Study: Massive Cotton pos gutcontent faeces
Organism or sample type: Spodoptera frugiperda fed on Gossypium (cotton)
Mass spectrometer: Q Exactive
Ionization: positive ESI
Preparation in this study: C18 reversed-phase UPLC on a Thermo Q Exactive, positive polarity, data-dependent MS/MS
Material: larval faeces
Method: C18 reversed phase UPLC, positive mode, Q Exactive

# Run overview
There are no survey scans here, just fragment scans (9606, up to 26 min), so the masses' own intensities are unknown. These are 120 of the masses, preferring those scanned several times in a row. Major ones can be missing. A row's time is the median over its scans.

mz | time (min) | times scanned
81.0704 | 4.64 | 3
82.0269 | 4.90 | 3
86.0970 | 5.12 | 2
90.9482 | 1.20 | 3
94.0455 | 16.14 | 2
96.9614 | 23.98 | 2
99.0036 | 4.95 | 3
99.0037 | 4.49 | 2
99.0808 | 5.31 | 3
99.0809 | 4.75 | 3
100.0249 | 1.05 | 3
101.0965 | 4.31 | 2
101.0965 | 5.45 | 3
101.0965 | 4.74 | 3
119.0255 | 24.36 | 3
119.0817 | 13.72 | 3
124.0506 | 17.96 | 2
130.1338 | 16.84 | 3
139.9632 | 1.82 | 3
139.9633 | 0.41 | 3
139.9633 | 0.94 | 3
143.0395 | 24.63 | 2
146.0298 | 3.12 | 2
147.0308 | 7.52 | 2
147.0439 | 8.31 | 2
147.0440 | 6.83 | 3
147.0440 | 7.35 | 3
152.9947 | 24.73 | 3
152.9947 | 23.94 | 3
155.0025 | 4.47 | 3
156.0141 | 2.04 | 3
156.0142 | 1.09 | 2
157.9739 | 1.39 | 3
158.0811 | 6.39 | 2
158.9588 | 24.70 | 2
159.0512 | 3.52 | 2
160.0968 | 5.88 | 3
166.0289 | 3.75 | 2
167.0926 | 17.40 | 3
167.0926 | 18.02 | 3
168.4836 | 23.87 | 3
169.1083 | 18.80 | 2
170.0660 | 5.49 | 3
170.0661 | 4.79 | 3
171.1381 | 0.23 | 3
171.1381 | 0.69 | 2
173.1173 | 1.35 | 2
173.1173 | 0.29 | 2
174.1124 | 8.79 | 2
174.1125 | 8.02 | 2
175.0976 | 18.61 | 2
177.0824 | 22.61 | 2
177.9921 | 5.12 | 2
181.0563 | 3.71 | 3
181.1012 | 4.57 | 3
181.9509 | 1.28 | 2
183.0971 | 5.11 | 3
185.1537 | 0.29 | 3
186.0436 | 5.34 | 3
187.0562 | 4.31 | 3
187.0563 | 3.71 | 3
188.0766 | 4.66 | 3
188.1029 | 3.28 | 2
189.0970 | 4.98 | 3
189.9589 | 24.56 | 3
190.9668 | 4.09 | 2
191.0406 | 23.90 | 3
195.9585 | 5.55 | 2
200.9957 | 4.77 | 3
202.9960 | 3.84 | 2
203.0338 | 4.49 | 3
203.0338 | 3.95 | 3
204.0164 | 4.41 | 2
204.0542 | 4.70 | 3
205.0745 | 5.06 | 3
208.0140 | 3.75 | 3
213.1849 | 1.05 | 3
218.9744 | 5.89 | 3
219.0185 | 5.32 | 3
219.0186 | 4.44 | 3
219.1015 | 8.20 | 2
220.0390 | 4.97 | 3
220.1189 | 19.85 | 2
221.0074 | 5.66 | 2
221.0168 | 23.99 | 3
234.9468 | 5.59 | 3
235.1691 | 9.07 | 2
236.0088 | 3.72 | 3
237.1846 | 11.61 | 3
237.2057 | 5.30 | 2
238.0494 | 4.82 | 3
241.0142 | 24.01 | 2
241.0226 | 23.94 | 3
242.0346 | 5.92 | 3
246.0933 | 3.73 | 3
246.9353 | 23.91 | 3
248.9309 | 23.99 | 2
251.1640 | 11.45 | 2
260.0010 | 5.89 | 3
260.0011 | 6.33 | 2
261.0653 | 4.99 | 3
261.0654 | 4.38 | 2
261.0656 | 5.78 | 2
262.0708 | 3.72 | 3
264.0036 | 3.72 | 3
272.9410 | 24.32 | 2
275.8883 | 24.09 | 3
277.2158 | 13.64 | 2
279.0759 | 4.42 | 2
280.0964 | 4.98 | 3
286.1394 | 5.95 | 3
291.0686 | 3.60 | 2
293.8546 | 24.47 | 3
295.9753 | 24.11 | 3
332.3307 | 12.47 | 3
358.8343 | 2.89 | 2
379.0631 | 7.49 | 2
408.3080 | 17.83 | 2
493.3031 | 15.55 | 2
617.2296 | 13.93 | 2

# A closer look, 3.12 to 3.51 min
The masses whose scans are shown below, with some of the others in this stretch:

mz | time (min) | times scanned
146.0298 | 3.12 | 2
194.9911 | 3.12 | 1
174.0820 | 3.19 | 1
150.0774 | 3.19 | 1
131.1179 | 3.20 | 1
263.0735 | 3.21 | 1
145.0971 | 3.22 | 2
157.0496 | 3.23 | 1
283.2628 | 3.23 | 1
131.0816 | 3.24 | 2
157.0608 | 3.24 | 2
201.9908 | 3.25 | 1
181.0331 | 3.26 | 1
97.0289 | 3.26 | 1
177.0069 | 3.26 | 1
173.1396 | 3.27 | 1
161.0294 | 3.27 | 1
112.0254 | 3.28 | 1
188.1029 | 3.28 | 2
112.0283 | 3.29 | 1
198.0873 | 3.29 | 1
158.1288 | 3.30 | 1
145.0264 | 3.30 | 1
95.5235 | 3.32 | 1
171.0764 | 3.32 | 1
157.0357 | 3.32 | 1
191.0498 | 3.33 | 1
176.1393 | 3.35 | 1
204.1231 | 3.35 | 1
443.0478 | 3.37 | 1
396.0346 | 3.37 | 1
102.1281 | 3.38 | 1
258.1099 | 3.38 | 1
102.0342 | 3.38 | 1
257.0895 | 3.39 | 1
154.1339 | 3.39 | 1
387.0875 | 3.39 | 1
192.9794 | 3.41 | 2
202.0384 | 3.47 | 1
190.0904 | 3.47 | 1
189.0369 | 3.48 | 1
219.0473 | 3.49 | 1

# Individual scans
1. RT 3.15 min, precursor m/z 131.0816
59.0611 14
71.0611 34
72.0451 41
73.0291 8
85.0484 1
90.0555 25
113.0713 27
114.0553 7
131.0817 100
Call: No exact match. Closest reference: 3-Guanidinopropionic acid, N=C(N)NCCC(=O)O ([M+H]+ 132.0768), shifted by -0.9952 (+CH -N). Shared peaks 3, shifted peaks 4. Likely C5H10N2O2, observed as [M+H]+.
Peak assignments: 131.0817 precursor | 114.0553 C5H8NO2+ (loss of NH3) | 113.0713 C5H9N2O+ (loss of H2O) | 90.0555 C3H8NO2+ (loss of C2H3N) | 73.0291 C3H5O2+ (loss of C2H6N2) | 72.0451 C3H6NO+ (loss of C2H5NO) | 71.0611 C3H7N2+ (loss of C2H4O2) | 59.0611 C2H7N2+ (loss of C3H4O2)

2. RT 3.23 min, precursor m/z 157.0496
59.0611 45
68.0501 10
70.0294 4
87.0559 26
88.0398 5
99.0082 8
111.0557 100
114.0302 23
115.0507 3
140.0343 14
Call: The ion is C7H9O4+. A better scan would help confirm this.

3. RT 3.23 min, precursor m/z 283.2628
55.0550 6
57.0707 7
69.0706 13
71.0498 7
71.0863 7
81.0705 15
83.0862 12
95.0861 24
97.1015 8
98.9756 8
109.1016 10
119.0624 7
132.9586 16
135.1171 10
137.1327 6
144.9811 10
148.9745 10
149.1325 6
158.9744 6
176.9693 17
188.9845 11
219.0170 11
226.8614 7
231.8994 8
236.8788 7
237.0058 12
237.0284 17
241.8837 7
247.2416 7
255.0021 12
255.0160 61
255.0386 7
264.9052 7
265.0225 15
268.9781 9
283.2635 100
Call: Tentative composition C18H35O2+.

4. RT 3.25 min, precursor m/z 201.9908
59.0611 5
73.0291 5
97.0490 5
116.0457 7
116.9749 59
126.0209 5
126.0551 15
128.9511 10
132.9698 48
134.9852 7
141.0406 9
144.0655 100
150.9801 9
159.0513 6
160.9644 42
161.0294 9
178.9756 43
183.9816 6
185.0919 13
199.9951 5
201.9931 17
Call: No annotation.

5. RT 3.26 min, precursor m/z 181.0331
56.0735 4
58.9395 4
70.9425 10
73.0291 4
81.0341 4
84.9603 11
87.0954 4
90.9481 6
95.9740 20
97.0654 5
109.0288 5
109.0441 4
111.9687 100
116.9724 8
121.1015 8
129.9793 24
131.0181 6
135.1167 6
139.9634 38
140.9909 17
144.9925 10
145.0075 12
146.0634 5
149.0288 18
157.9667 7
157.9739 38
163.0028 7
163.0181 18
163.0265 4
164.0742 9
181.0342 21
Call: Likely inorganic or metal-containing ion.

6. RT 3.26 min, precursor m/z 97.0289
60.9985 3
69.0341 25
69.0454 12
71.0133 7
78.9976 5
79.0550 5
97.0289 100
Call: Likely formula C5H4O2 ([M+H]+, ion C5H5O2+). A better scan would help confirm this.
Peak assignments: 97.0289 precursor | 71.0133 C3H3O2+ (loss of C2H2) | 69.0341 C4H5O+ (loss of CO)
Structure candidates for C5H4O2 [M+H]+, most likely first: 4-Pyrone, O=c1ccocc1 0.38 | Furfural, O=Cc1ccco1 0.07 | pent-4-yne-2,3-dione, C#CC(=O)C(C)=O 0.03 | 2-Pyrone, O=c1cccco1 0.03 | none of these 0.49

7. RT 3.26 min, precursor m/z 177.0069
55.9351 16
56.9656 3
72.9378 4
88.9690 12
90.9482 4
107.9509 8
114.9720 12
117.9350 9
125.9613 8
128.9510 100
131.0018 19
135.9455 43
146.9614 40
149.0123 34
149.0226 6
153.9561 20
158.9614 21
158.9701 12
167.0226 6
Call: Likely inorganic or metal-containing ion.

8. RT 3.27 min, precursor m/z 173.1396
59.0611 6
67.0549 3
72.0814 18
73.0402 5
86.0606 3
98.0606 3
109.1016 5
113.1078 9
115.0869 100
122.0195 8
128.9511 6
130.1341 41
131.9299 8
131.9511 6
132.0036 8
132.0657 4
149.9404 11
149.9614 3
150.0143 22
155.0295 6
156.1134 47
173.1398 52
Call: Likely formula C7H16N4O ([M+H]+, ion C7H17N4O+).
Peak assignments: 173.1398 precursor | 156.1134 C7H14N3O+ (loss of NH3) | 130.1341 C6H16N3+ (loss of HNCO) | 115.0869 C5H11N2O+ (loss of C2H6N2) | 113.1078 C6H13N2+ (loss of CH4N2O) | 73.0402 C2H5N2O+ (loss of C5H12N2) | 72.0814 C4H10N+ (loss of C3H7N3O) | 59.0611 C2H7N2+ (loss of C5H10N2O)

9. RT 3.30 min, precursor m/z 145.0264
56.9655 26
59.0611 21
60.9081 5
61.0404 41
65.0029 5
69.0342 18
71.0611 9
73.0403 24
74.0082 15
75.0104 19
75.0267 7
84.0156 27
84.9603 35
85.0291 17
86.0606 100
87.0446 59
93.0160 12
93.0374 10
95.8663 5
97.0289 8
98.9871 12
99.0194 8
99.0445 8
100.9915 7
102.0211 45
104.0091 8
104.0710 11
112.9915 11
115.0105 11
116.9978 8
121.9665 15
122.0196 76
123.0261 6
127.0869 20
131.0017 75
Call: Neutral losses: HNCO to 102.0211. By mass alone: 99.0194 C3H3N2O2+, 97.0289 C5H5O2+, 73.0403 C2H5N2O+, 69.0342 C4H5O+.

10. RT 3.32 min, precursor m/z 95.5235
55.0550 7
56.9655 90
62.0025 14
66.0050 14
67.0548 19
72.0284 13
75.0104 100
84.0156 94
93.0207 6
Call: No confident match or formula.

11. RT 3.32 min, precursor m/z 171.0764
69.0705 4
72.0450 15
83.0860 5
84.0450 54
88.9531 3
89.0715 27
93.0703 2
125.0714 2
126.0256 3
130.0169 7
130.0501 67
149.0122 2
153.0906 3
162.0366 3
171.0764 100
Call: The ion is C7H11N2O3+.
Peak assignments: 171.0764 precursor | 130.0501 C5H8NO3+ (loss of C2H3N) | 89.0715 C3H9N2O+ (loss of C4H2O2) | 84.0450 C4H6NO+ (loss of C3H5NO2) | 83.0860 C6H11+ (loss of CN2O3) | 72.0450 C3H6NO+ (loss of C4H5NO2) | 69.0705 C5H9+ (loss of C2H2N2O3)

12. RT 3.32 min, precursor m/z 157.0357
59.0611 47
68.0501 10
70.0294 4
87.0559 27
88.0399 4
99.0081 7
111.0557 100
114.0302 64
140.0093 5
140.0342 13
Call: Tentative composition C4H5N4O3+.

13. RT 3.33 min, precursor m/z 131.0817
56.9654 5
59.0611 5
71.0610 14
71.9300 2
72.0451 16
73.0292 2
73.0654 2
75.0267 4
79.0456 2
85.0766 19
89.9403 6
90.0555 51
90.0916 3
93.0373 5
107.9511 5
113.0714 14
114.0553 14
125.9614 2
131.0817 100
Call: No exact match. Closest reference: 3-Guanidinopropionic acid, N=C(N)NCCC(=O)O ([M+H]+ 132.0768), shifted by -0.9952 (+CH -N). (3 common, 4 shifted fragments) Likely C5H10N2O2, observed as [M+H]+. The formula is firmer than the structure.
Peak assignments: 131.0817 precursor | 114.0553 C5H8NO2+ (loss of NH3) | 113.0714 C5H9N2O+ (loss of H2O) | 90.0555 C3H8NO2+ (loss of C2H3N) | 73.0292 C3H5O2+ (loss of C2H6N2) | 72.0451 C3H6NO+ (loss of C2H5NO) | 71.0610 C3H7N2+ (loss of C2H4O2) | 59.0611 C2H7N2+ (loss of C3H4O2)

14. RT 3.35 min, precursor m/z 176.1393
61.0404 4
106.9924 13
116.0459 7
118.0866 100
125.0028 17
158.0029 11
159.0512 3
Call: The ion is C7H18N3O2+. This ion alone may not settle the call.
Peak assignments: 118.0866 C5H12NO2+ (loss of C2H6N2)

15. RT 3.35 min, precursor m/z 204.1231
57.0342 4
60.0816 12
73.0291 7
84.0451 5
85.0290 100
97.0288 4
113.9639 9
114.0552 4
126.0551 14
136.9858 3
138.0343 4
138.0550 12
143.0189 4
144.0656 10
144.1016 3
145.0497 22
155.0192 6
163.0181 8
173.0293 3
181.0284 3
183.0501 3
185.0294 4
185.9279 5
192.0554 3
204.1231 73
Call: Tentatively Acetylcarnitine, CC(=O)OC(CC(=O)O)C[N+](C)(C)C or a related isomer (C9H18NO4, [M]+).
Peak assignments: 204.1231 precursor | 145.0497 C6H9O4+ (loss of C3H9N) | 144.0656 C6H10NO3+ (loss of C3H8O) | 138.0550 C7H8NO2+ | 126.0551 C6H8NO2+ | 97.0288 C5H5O2+ | 85.0290 C4H5O2+ (loss of C5H13NO2) | 84.0451 C4H6NO+ (loss of C5H12O3) | 73.0291 C3H5O2+ (loss of C6H13NO2) | 60.0816 C3H10N+ (loss of C6H8O4)

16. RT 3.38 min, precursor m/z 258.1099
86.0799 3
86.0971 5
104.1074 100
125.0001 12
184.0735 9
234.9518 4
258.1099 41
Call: C8H20NO6P, seen as [M+H]+. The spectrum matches Glycero-3-phosphocholine, C[N+](C)(C)CCOP(=O)([O-])OCC(O)CO (MSI level 2). Isomers are not excluded.
Peak assignments: 258.1099 precursor | 184.0735 C5H15NO4P+ (loss of C3H6O2) | 125.0001 C2H6O4P+ (loss of C6H15NO2) | 104.1074 C5H14NO+ (loss of C3H7O5P) | 86.0971 C5H12N+ (loss of C3H9O6P)

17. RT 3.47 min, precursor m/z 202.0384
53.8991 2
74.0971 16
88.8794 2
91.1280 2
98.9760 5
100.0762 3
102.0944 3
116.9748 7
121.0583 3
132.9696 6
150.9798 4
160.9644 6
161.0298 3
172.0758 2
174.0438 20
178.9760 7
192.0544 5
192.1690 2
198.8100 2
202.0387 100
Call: Neutral losses: CO to 174.0438.

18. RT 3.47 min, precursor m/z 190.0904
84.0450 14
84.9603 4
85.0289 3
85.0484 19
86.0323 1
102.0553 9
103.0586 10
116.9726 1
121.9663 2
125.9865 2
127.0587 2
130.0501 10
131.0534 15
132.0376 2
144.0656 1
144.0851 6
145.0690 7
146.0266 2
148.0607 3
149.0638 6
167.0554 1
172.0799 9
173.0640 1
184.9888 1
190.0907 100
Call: The ion is C7H13N2O4+. The selected precursor is its M+1 isotope peak.

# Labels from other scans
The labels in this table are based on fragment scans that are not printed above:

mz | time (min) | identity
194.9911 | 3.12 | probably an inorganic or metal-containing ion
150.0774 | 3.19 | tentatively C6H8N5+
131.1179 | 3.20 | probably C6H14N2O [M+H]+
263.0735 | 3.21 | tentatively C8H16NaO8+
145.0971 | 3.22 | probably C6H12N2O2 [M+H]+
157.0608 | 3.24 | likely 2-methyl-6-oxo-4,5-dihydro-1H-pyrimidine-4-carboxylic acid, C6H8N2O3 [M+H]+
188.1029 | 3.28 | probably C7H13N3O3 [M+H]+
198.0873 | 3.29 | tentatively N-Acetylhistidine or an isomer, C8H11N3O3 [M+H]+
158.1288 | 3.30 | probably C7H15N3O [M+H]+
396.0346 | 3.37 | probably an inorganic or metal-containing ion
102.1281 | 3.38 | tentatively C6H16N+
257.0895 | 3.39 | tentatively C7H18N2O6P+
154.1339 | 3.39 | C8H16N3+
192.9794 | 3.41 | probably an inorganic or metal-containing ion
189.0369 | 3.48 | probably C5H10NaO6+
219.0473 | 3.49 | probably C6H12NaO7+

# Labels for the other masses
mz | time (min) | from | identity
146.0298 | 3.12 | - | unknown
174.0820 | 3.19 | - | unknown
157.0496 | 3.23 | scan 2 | probably C7H9O4+
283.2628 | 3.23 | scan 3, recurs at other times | tentatively C18H35O2+ (perhaps background, or a peak's tail)
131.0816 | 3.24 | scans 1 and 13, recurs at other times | probably C5H10N2O2 [M+H]+ (perhaps background, or a peak's tail)
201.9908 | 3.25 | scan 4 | unknown
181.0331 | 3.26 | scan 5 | probably an inorganic or metal-containing ion
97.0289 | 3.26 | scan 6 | probably C5H4O2 [M+H]+
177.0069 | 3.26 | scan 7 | probably an inorganic or metal-containing ion
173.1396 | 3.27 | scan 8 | probably C7H16N4O [M+H]+
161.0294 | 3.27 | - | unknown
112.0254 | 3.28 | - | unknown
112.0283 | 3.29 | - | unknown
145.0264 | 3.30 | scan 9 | unknown
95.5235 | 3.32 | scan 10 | unknown
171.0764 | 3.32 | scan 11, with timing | probably [M+H-NH3]+ of the molecule that gives 188.1029 (C7H13N3O3)
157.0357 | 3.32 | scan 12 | tentatively C4H5N4O3+
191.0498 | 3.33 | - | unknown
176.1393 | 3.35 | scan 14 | probably C7H18N3O2+
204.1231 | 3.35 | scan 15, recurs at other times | tentatively Acetylcarnitine or an isomer, C9H18NO4 [M]+ (perhaps background, or a peak's tail)
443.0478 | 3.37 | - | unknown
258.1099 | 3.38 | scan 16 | putatively Glycero-3-phosphocholine, C8H20NO6P [M+H]+
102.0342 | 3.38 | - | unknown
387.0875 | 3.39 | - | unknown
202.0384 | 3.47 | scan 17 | unknown
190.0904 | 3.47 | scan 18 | perhaps an isotope peak of C7H13N2O4+

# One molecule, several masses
- At 3.28 min, 2 masses probably come from one molecule, C7H13N3O3: 188.1029 [M+H]+ and 171.0764 [M+H-NH3]+.